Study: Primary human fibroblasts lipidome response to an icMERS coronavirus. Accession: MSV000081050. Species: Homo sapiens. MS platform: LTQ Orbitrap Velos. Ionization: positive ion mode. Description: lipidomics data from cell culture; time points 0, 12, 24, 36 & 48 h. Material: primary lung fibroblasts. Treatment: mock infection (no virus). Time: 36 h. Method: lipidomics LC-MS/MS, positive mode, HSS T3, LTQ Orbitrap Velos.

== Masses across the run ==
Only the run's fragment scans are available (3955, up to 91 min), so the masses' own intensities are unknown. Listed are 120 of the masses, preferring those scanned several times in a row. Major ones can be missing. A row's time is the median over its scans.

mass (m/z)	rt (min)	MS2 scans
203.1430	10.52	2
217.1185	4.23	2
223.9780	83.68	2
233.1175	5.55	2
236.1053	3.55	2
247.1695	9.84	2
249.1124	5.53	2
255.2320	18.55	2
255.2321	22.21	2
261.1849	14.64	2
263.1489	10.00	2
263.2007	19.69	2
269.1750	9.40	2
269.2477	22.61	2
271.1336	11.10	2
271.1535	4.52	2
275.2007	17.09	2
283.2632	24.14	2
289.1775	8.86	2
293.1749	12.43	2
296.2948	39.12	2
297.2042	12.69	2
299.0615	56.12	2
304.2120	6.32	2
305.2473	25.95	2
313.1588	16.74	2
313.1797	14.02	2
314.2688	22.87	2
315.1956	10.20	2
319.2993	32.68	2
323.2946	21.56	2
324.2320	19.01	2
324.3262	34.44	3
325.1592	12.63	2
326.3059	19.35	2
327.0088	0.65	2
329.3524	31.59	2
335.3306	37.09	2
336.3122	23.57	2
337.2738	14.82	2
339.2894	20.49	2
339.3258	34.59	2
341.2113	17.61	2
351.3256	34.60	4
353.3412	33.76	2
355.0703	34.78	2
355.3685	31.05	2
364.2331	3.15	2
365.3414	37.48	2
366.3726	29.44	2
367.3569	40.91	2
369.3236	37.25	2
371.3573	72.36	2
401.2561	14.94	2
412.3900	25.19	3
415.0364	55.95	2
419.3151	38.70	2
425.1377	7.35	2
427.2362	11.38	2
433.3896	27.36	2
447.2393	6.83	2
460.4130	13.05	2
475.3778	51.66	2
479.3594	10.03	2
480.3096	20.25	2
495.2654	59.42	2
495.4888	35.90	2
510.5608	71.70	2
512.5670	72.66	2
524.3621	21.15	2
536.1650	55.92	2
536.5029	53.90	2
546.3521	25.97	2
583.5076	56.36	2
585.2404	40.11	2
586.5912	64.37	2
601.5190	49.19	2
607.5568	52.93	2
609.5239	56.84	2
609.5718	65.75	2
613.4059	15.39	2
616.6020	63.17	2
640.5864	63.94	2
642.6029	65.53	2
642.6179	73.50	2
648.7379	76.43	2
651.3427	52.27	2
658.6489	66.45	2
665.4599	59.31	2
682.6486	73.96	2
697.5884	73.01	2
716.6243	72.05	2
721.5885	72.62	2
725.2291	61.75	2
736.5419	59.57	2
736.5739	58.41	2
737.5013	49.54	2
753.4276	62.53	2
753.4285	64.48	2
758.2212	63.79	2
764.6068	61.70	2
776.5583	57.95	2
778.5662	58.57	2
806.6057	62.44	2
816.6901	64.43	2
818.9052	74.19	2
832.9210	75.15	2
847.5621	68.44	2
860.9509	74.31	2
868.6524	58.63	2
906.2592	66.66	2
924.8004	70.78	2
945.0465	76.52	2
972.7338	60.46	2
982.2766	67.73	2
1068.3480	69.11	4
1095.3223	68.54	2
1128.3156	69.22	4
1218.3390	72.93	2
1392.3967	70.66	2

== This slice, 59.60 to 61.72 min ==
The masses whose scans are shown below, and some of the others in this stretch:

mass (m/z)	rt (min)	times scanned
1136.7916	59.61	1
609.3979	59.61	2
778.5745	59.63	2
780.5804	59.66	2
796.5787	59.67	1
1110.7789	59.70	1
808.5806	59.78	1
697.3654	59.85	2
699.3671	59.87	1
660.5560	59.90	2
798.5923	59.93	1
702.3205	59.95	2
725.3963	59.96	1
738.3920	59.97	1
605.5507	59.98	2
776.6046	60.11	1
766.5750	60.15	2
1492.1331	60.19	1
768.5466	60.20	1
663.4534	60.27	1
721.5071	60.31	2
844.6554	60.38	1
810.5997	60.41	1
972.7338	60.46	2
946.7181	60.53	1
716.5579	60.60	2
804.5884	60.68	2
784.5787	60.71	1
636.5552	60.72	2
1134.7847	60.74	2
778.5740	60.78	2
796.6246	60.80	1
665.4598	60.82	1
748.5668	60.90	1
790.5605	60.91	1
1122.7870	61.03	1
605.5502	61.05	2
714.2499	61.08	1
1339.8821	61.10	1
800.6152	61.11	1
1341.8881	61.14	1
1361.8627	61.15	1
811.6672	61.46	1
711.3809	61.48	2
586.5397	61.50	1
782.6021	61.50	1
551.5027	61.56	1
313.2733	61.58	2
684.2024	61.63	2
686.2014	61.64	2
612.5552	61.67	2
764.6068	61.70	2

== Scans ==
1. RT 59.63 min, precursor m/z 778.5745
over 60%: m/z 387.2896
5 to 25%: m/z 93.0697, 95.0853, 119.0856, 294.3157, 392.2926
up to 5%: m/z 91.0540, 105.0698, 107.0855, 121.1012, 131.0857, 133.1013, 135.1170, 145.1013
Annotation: Ion formula C45H81NO7P+; adduct and structure open. Confidence 1.00. Class: Glycerophospholipids.
Peak assignments: 91.0540: C7H7+ | 93.0697: C7H9+ | 95.0853: C7H11+ | 119.0856: C9H11+ | 121.1012: C9H13+ | 131.0857: C10H11+ | 133.1013: C10H13+ | 294.3157: C20H40N+ | 387.2896: C25H39O3+ | 392.2926: C20H43NO4P+

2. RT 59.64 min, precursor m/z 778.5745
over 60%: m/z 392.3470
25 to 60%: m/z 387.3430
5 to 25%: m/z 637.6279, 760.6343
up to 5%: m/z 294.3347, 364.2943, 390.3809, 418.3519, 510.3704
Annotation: Ion formula C45H81NO7P+; adduct and structure open. This scan alone may not settle the call.

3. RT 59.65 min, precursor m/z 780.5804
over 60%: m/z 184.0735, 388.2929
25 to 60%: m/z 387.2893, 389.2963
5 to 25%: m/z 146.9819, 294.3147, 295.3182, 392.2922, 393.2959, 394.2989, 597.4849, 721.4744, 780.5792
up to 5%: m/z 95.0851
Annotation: Best ion formula, uncertain: C45H81NO7P+. The selected precursor is its M+2 isotope peak. Confidence 0.55.

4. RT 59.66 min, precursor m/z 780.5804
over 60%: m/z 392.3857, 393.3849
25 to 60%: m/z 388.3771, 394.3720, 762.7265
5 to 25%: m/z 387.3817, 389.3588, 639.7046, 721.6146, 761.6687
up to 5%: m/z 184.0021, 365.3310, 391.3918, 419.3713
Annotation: Ion formula C45H81NO7P+; adduct and structure open. The selected precursor is its M+2 isotope peak.

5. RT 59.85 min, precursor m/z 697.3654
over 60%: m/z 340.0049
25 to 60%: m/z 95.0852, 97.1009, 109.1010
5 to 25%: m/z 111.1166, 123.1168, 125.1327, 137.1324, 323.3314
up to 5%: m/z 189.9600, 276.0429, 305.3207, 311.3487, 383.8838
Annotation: Low-mass fragments fit 137.1324 C10H17+, 125.1327 C9H17+, 123.1168 C9H15+, 111.1166 C8H15+, 109.1010 C8H13+, 97.1009 C7H13+, 95.0852 C7H11+.

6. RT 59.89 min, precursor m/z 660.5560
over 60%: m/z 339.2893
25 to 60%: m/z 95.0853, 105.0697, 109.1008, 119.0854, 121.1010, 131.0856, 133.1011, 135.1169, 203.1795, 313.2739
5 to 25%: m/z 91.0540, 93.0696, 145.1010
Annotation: Best ion formula, uncertain: C41H74NO5+.
Peak assignments: 91.0540: C7H7+ | 93.0696: C7H9+ | 95.0853: C7H11+ | 105.0697: C8H9+ | 109.1008: C8H13+ | 119.0854: C9H11+ | 121.1010: C9H13+ | 131.0856: C10H11+ | 133.1011: C10H13+ | 135.1169: C10H15+ | 145.1010: C11H13+ | 203.1795: C15H23+ | 313.2739: C19H37O3+ | 339.2893: C21H39O3+

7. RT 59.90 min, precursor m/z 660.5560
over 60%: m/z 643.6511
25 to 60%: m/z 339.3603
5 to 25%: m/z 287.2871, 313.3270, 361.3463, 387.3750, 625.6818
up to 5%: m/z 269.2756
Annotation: Ion formula C41H74NO5+; adduct and structure open. This scan alone may not settle the call. Much of the strong signal is not assigned to this ion.

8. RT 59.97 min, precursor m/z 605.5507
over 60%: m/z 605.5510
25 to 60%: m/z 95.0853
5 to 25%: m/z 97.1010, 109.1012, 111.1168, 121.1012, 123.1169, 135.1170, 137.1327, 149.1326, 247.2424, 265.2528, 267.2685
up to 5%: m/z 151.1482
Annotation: C39H73O4+; most likely C39H74O5 as [M+H-H2O]+. No structure assigned. Confidence 0.95.
Peak assignments: 95.0853: C7H11+ | 97.1010: C7H13+ | 109.1012: C8H13+ | 111.1168: C8H15+ | 121.1012: C9H13+ | 123.1169: C9H15+ | 135.1170: C10H15+ | 137.1327: C10H17+ | 149.1326: C11H17+ | 151.1482: C11H19+ | 247.2424: C18H31+ | 265.2528: C18H33O+ | 267.2685: C18H35O+ | 605.5510: precursor

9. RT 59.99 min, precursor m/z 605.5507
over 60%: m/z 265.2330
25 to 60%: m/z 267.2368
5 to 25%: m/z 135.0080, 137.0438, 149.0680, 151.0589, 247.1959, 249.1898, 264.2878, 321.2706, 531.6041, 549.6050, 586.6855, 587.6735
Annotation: Ion formula C39H73O4+; adduct and structure open. This scan alone may not settle the call.

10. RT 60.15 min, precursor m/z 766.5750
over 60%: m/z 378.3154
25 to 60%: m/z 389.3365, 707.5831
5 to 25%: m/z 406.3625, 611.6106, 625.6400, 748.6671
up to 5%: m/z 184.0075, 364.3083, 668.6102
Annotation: Probably PC 36:3, C44H82NO8P, as [M+H-H2O]+.

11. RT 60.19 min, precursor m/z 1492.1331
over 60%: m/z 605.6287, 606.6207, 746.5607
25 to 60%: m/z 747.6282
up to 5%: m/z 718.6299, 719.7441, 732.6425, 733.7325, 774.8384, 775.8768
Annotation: Ion formula C82H161N2O16P2+; adduct and structure open. Another ion of the same compound would help confirm this. Much of the strong signal is not assigned to this ion.

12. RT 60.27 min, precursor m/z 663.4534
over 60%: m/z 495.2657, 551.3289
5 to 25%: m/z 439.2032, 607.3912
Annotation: Likely Tris(2,4-di-tert-butylphenyl)phosphate, CC(C)(C)c1ccc(OP(=O)(Oc2ccc(C(C)(C)C)cc2C(C)(C)C)Oc2ccc(C(C)(C)C)cc2C(C)(C)C)c(C(C)(C)C)c1 (C42H63O4P, [M+H]+). Confidence 0.80.
Structure candidates for C42H63O4P [M+H]+, most likely first: Tris(2,4-di-tert-butylphenyl)phosphate, CC(C)(C)c1ccc(OP(=O)(Oc2ccc(C(C)(C)C)cc2C(C)(C)C)Oc2ccc(C(C)(C)C)cc2C(C)(C)C)c(C(C)(C)C)c1: 0.80 | tris(3,5-ditert-butylphenyl) phosphate, CC(C)(C)c1cc(OP(=O)(Oc2cc(C(C)(C)C)cc(C(C)(C)C)c2)Oc2cc(C(C)(C)C)cc(C(C)(C)C)c2)cc(C(C)(C)C)c1: 0.04 | something else: 0.16
Peak assignments: 439.2032: C26H32O4P+ | 495.2657: C30H40O4P+ | 551.3289: C34H48O4P+ | 607.3912: C38H56O4P+ (C4H8 lost)

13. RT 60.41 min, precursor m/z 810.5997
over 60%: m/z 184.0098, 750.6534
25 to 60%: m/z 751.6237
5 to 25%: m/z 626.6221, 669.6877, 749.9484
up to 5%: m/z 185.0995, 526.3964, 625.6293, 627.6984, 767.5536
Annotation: Best ion formula, uncertain: C46H85NO8P+. Much of the strong signal is not assigned to this ion.

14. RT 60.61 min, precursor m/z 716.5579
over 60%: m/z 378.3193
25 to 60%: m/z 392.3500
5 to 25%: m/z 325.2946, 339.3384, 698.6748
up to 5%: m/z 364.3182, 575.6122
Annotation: Ion formula C40H79NO7P+; adduct and structure open. This scan alone may not settle the call.

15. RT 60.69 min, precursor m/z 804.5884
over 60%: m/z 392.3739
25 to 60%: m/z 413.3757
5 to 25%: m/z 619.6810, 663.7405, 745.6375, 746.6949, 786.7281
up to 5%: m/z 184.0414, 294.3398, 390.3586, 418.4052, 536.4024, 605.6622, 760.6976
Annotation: Ion formula C47H83NO7P+; adduct and structure open. This scan alone may not settle the call. Much of the strong signal is not assigned to this ion.

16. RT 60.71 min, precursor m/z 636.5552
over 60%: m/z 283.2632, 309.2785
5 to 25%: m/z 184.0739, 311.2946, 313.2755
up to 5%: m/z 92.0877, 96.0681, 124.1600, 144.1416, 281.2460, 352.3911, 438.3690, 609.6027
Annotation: Best ion formula, uncertain: C39H74NO5+.
Peak assignments: 283.2632: C18H35O2+ | 309.2785: C20H37O2+ | 311.2946: C20H39O2+

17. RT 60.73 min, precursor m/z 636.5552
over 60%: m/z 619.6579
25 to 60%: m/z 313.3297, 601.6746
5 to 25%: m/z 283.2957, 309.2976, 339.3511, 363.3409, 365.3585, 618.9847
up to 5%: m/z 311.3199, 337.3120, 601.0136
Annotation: Ion formula C39H74NO5+; adduct and structure open. This scan alone may not settle the call. Much of the strong signal is not assigned to this ion.

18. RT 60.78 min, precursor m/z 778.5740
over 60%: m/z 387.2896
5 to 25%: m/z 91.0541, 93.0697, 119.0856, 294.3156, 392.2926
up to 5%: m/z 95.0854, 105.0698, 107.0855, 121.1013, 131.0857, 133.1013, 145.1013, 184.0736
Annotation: Ion formula C45H81NO7P+; adduct and structure open. Confidence 1.00.
Peak assignments: 91.0541: C7H7+ | 93.0697: C7H9+ | 95.0854: C7H11+ | 105.0698: C8H9+ | 107.0855: C8H11+ | 119.0856: C9H11+ | 121.1013: C9H13+ | 131.0857: C10H11+ | 133.1013: C10H13+ | 294.3156: C20H40N+ | 387.2896: C25H39O3+ | 392.2926: C20H43NO4P+

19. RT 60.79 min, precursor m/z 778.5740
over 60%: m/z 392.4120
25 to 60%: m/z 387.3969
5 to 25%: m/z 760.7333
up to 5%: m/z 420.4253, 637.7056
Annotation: Ion formula C45H81NO7P+; adduct and structure open. This scan alone may not settle the call. Much of the strong signal is not assigned to this ion.

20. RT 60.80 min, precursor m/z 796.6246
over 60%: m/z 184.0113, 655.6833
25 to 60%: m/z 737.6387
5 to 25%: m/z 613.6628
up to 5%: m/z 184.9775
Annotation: Best ion formula, uncertain: C46H87NO7P+. This scan alone may not settle the call. Much of the strong signal is not assigned to this ion.

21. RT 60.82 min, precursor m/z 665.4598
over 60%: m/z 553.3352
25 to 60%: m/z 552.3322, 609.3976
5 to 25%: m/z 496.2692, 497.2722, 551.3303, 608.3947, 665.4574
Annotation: Best ion formula, uncertain: C42H64O4P+. The selected precursor is its M+2 isotope peak.

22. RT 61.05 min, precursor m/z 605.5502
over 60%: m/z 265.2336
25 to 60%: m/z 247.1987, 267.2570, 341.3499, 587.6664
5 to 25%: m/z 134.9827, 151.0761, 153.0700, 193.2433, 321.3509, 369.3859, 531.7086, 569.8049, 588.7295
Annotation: Ion formula C39H73O4+; adduct and structure open. This scan alone may not settle the call.

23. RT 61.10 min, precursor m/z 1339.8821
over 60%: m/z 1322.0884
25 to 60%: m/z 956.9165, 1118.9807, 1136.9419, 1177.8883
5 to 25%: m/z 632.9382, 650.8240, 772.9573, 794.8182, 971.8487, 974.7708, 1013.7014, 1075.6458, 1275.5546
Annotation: Best ion formula, uncertain: C68H127N2O23+. Another ion of the same compound would help confirm this. Much of the strong signal is not assigned to this ion.

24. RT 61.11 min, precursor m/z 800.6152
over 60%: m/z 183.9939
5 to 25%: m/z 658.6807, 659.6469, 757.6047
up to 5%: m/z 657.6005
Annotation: Best ion formula, uncertain: C45H87NO8P+. This scan alone may not settle the call. Confidence 0.76.

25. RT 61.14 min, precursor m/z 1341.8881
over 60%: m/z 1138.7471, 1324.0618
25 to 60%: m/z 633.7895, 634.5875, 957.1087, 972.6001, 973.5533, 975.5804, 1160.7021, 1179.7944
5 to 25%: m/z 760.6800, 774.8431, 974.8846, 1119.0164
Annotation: Best ion formula, uncertain: C67H122KN12O13+.

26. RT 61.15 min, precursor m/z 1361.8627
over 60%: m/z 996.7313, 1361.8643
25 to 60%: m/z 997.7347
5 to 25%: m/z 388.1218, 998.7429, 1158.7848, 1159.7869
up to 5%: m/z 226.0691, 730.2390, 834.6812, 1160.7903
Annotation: C68H126N2NaO23+; most likely C68H126N2O23 as [M+Na]+. No structure assigned. Confidence 0.84.
Structure candidates for C68H126N2O23 [M+Na]+, most likely first: Gb4Cer d18:1/24:0, CCCCCCCCCCCCCC=CC(O)C(COC1OC(CO)C(OC2OC(CO)C(OC3OC(CO)C(O)C(OC4OC(CO)C(O)C(O)C4NC(C)=O)C3O)C(O)C2O)C(O)C1O)NC(=O)CCCCCCCCCCCCCCCCCCCCCCC: 0.12 | something else: 0.88
Peak assignments: 388.1218: C14H23NNaO10+ | 1158.7848: C60H113NNaO18+ | 1361.8643: precursor

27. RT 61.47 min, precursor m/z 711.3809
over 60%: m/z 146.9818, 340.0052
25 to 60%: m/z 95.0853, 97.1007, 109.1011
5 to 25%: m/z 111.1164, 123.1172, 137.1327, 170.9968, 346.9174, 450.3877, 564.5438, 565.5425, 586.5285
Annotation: Low-mass fragments fit 137.1327 C10H17+, 123.1172 C9H15+, 111.1164 C8H15+, 109.1011 C8H13+, 97.1007 C7H13+, 95.0853 C7H11+.

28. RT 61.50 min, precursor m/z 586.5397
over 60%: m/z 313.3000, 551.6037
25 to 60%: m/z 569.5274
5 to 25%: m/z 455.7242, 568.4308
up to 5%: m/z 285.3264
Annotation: Best ion formula, uncertain: C35H72NO5+. This scan alone may not settle the call. Much of the strong signal is not assigned to this ion.

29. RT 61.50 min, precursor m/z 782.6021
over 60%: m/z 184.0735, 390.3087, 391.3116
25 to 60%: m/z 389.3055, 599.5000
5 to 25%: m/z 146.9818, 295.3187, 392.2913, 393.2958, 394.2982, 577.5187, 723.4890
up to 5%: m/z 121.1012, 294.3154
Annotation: Best ion formula, uncertain: C45H85NO7P+. This scan alone may not settle the call. Confidence 0.74.
Peak assignments: 184.0735: C5H15NO4P+ | 294.3154: C20H40N+ | 389.3055: C25H41O3+ | 392.2913: C20H43NO4P+ | 577.5187: C37H69O4+

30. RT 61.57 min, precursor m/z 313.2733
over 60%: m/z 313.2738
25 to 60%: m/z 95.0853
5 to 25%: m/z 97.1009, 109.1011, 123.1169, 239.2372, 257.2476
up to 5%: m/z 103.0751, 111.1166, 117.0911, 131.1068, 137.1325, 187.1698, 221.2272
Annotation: Ion formula C19H37O3+; adduct and structure open. Confidence 1.00.
Peak assignments: 95.0853: C7H11+ | 97.1009: C7H13+ | 103.0751: C5H11O2+ | 109.1011: C8H13+ | 111.1166: C8H15+ | 117.0911: C6H13O2+ | 123.1169: C9H15+ | 131.1068: C7H15O2+ | 137.1325: C10H17+ | 187.1698: C11H23O2+ | 221.2272: C16H29+ (C3H8O3 lost) | 239.2372: C16H31O+ (C3H6O2 lost) | 257.2476: C16H33O2+ (C3H4O lost) | 313.2738: precursor

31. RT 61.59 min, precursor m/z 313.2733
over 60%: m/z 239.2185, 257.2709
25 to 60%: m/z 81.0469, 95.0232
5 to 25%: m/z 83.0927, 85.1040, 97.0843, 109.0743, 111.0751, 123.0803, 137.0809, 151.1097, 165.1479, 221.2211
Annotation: Best ion formula, uncertain: C19H37O3+. This scan alone may not settle the call. Much of the strong signal is not assigned to this ion.

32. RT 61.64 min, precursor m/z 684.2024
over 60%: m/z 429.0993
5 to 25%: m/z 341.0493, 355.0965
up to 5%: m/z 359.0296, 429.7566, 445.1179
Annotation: Likely siloxane background ion. This scan alone may not settle the call. Confidence 0.93.

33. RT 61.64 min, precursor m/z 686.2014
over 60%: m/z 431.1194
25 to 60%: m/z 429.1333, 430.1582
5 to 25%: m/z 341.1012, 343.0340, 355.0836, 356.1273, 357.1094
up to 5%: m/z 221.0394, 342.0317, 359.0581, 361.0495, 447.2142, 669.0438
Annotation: Likely siloxane background ion. This scan alone may not settle the call. Confidence 0.93.

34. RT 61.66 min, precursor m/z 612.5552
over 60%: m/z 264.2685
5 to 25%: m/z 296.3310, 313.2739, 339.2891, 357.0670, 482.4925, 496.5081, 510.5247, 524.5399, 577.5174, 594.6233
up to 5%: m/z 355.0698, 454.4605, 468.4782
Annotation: Ion formula C37H74NO5+; adduct and structure open. Confidence 1.00.
Peak assignments: 264.2685: C18H34N+ | 296.3310: C20H42N+ | 313.2739: C19H37O3+ | 339.2891: C21H39O3+ | 454.4605: C29H60NO2+ | 468.4782: C30H62NO2+ | 482.4925: C31H64NO2+ | 496.5081: C32H66NO2+ | 510.5247: C33H68NO2+ | 524.5399: C34H70NO2+ (C3H4O3 lost) | 577.5174: C37H69O4+ (H2O + NH3 lost)

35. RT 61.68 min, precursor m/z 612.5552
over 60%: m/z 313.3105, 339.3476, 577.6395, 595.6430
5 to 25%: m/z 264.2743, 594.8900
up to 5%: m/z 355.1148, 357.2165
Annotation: Best ion formula, uncertain: C37H74NO5+.

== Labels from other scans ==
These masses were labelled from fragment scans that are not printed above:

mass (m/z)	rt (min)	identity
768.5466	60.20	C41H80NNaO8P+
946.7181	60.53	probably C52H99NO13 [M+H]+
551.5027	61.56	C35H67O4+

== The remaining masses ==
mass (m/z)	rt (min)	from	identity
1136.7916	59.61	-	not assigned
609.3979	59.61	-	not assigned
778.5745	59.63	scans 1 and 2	C45H81NO7P+
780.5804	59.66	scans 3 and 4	perhaps an isotope peak of C45H81NO7P+
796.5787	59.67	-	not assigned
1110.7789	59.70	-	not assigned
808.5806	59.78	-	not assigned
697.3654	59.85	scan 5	not assigned
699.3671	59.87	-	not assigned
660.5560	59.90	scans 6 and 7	tentatively C41H74NO5+
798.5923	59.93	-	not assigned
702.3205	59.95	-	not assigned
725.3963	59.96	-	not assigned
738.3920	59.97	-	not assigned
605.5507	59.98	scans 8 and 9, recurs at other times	probably C39H74O5 [M+H-H2O]+ (perhaps background, or a peak's tail)
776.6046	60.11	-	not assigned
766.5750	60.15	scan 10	likely PC 36:3, C44H82NO8P [M+H-H2O]+
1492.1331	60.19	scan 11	probably C82H161N2O16P2+ (the spectrum may be mixed)
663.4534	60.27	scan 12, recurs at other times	likely Tris(2,4-di-tert-butylphenyl)phosphate, C42H63O4P [M+H]+, usually a lab contaminant (perhaps background, or a peak's tail)
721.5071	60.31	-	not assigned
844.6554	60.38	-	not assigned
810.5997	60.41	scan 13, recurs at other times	tentatively C46H85NO8P+ (the spectrum may be mixed) (perhaps background, or a peak's tail)
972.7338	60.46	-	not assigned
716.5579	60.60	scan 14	probably C40H79NO7P+
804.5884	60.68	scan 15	probably C47H83NO7P+ (the spectrum may be mixed)
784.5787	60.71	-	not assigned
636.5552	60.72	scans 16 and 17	tentatively C39H74NO5+
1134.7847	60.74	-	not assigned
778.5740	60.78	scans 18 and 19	C45H81NO7P+
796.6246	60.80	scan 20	tentatively C46H87NO7P+ (the spectrum may be mixed)
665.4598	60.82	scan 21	perhaps an isotope peak of C42H64O4P+
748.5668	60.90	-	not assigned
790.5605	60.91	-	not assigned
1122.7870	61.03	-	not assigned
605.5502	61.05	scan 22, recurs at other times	probably C39H73O4+ (perhaps background, or a peak's tail)
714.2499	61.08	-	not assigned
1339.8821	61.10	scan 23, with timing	probably [M+H]+ of the molecule that gives 1361.8627 (C68H126N2O23)
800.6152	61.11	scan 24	tentatively C45H87NO8P+
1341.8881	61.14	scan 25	tentatively C67H122KN12O13+
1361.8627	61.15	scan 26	probably C68H126N2O23 [M+Na]+
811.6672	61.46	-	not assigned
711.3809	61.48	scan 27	not assigned
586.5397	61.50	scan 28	tentatively C35H72NO5+ (the spectrum may be mixed)
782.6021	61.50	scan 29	tentatively C45H85NO7P+
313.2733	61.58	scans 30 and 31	C19H37O3+
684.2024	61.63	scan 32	probably a siloxane background ion
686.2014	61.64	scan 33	probably a siloxane background ion
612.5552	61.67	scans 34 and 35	C37H74NO5+
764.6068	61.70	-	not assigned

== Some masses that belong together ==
- At 61.15 min, 2 masses probably come from one molecule, C68H126N2O23: 1361.8627 [M+Na]+ and 1339.8821 [M+H]+.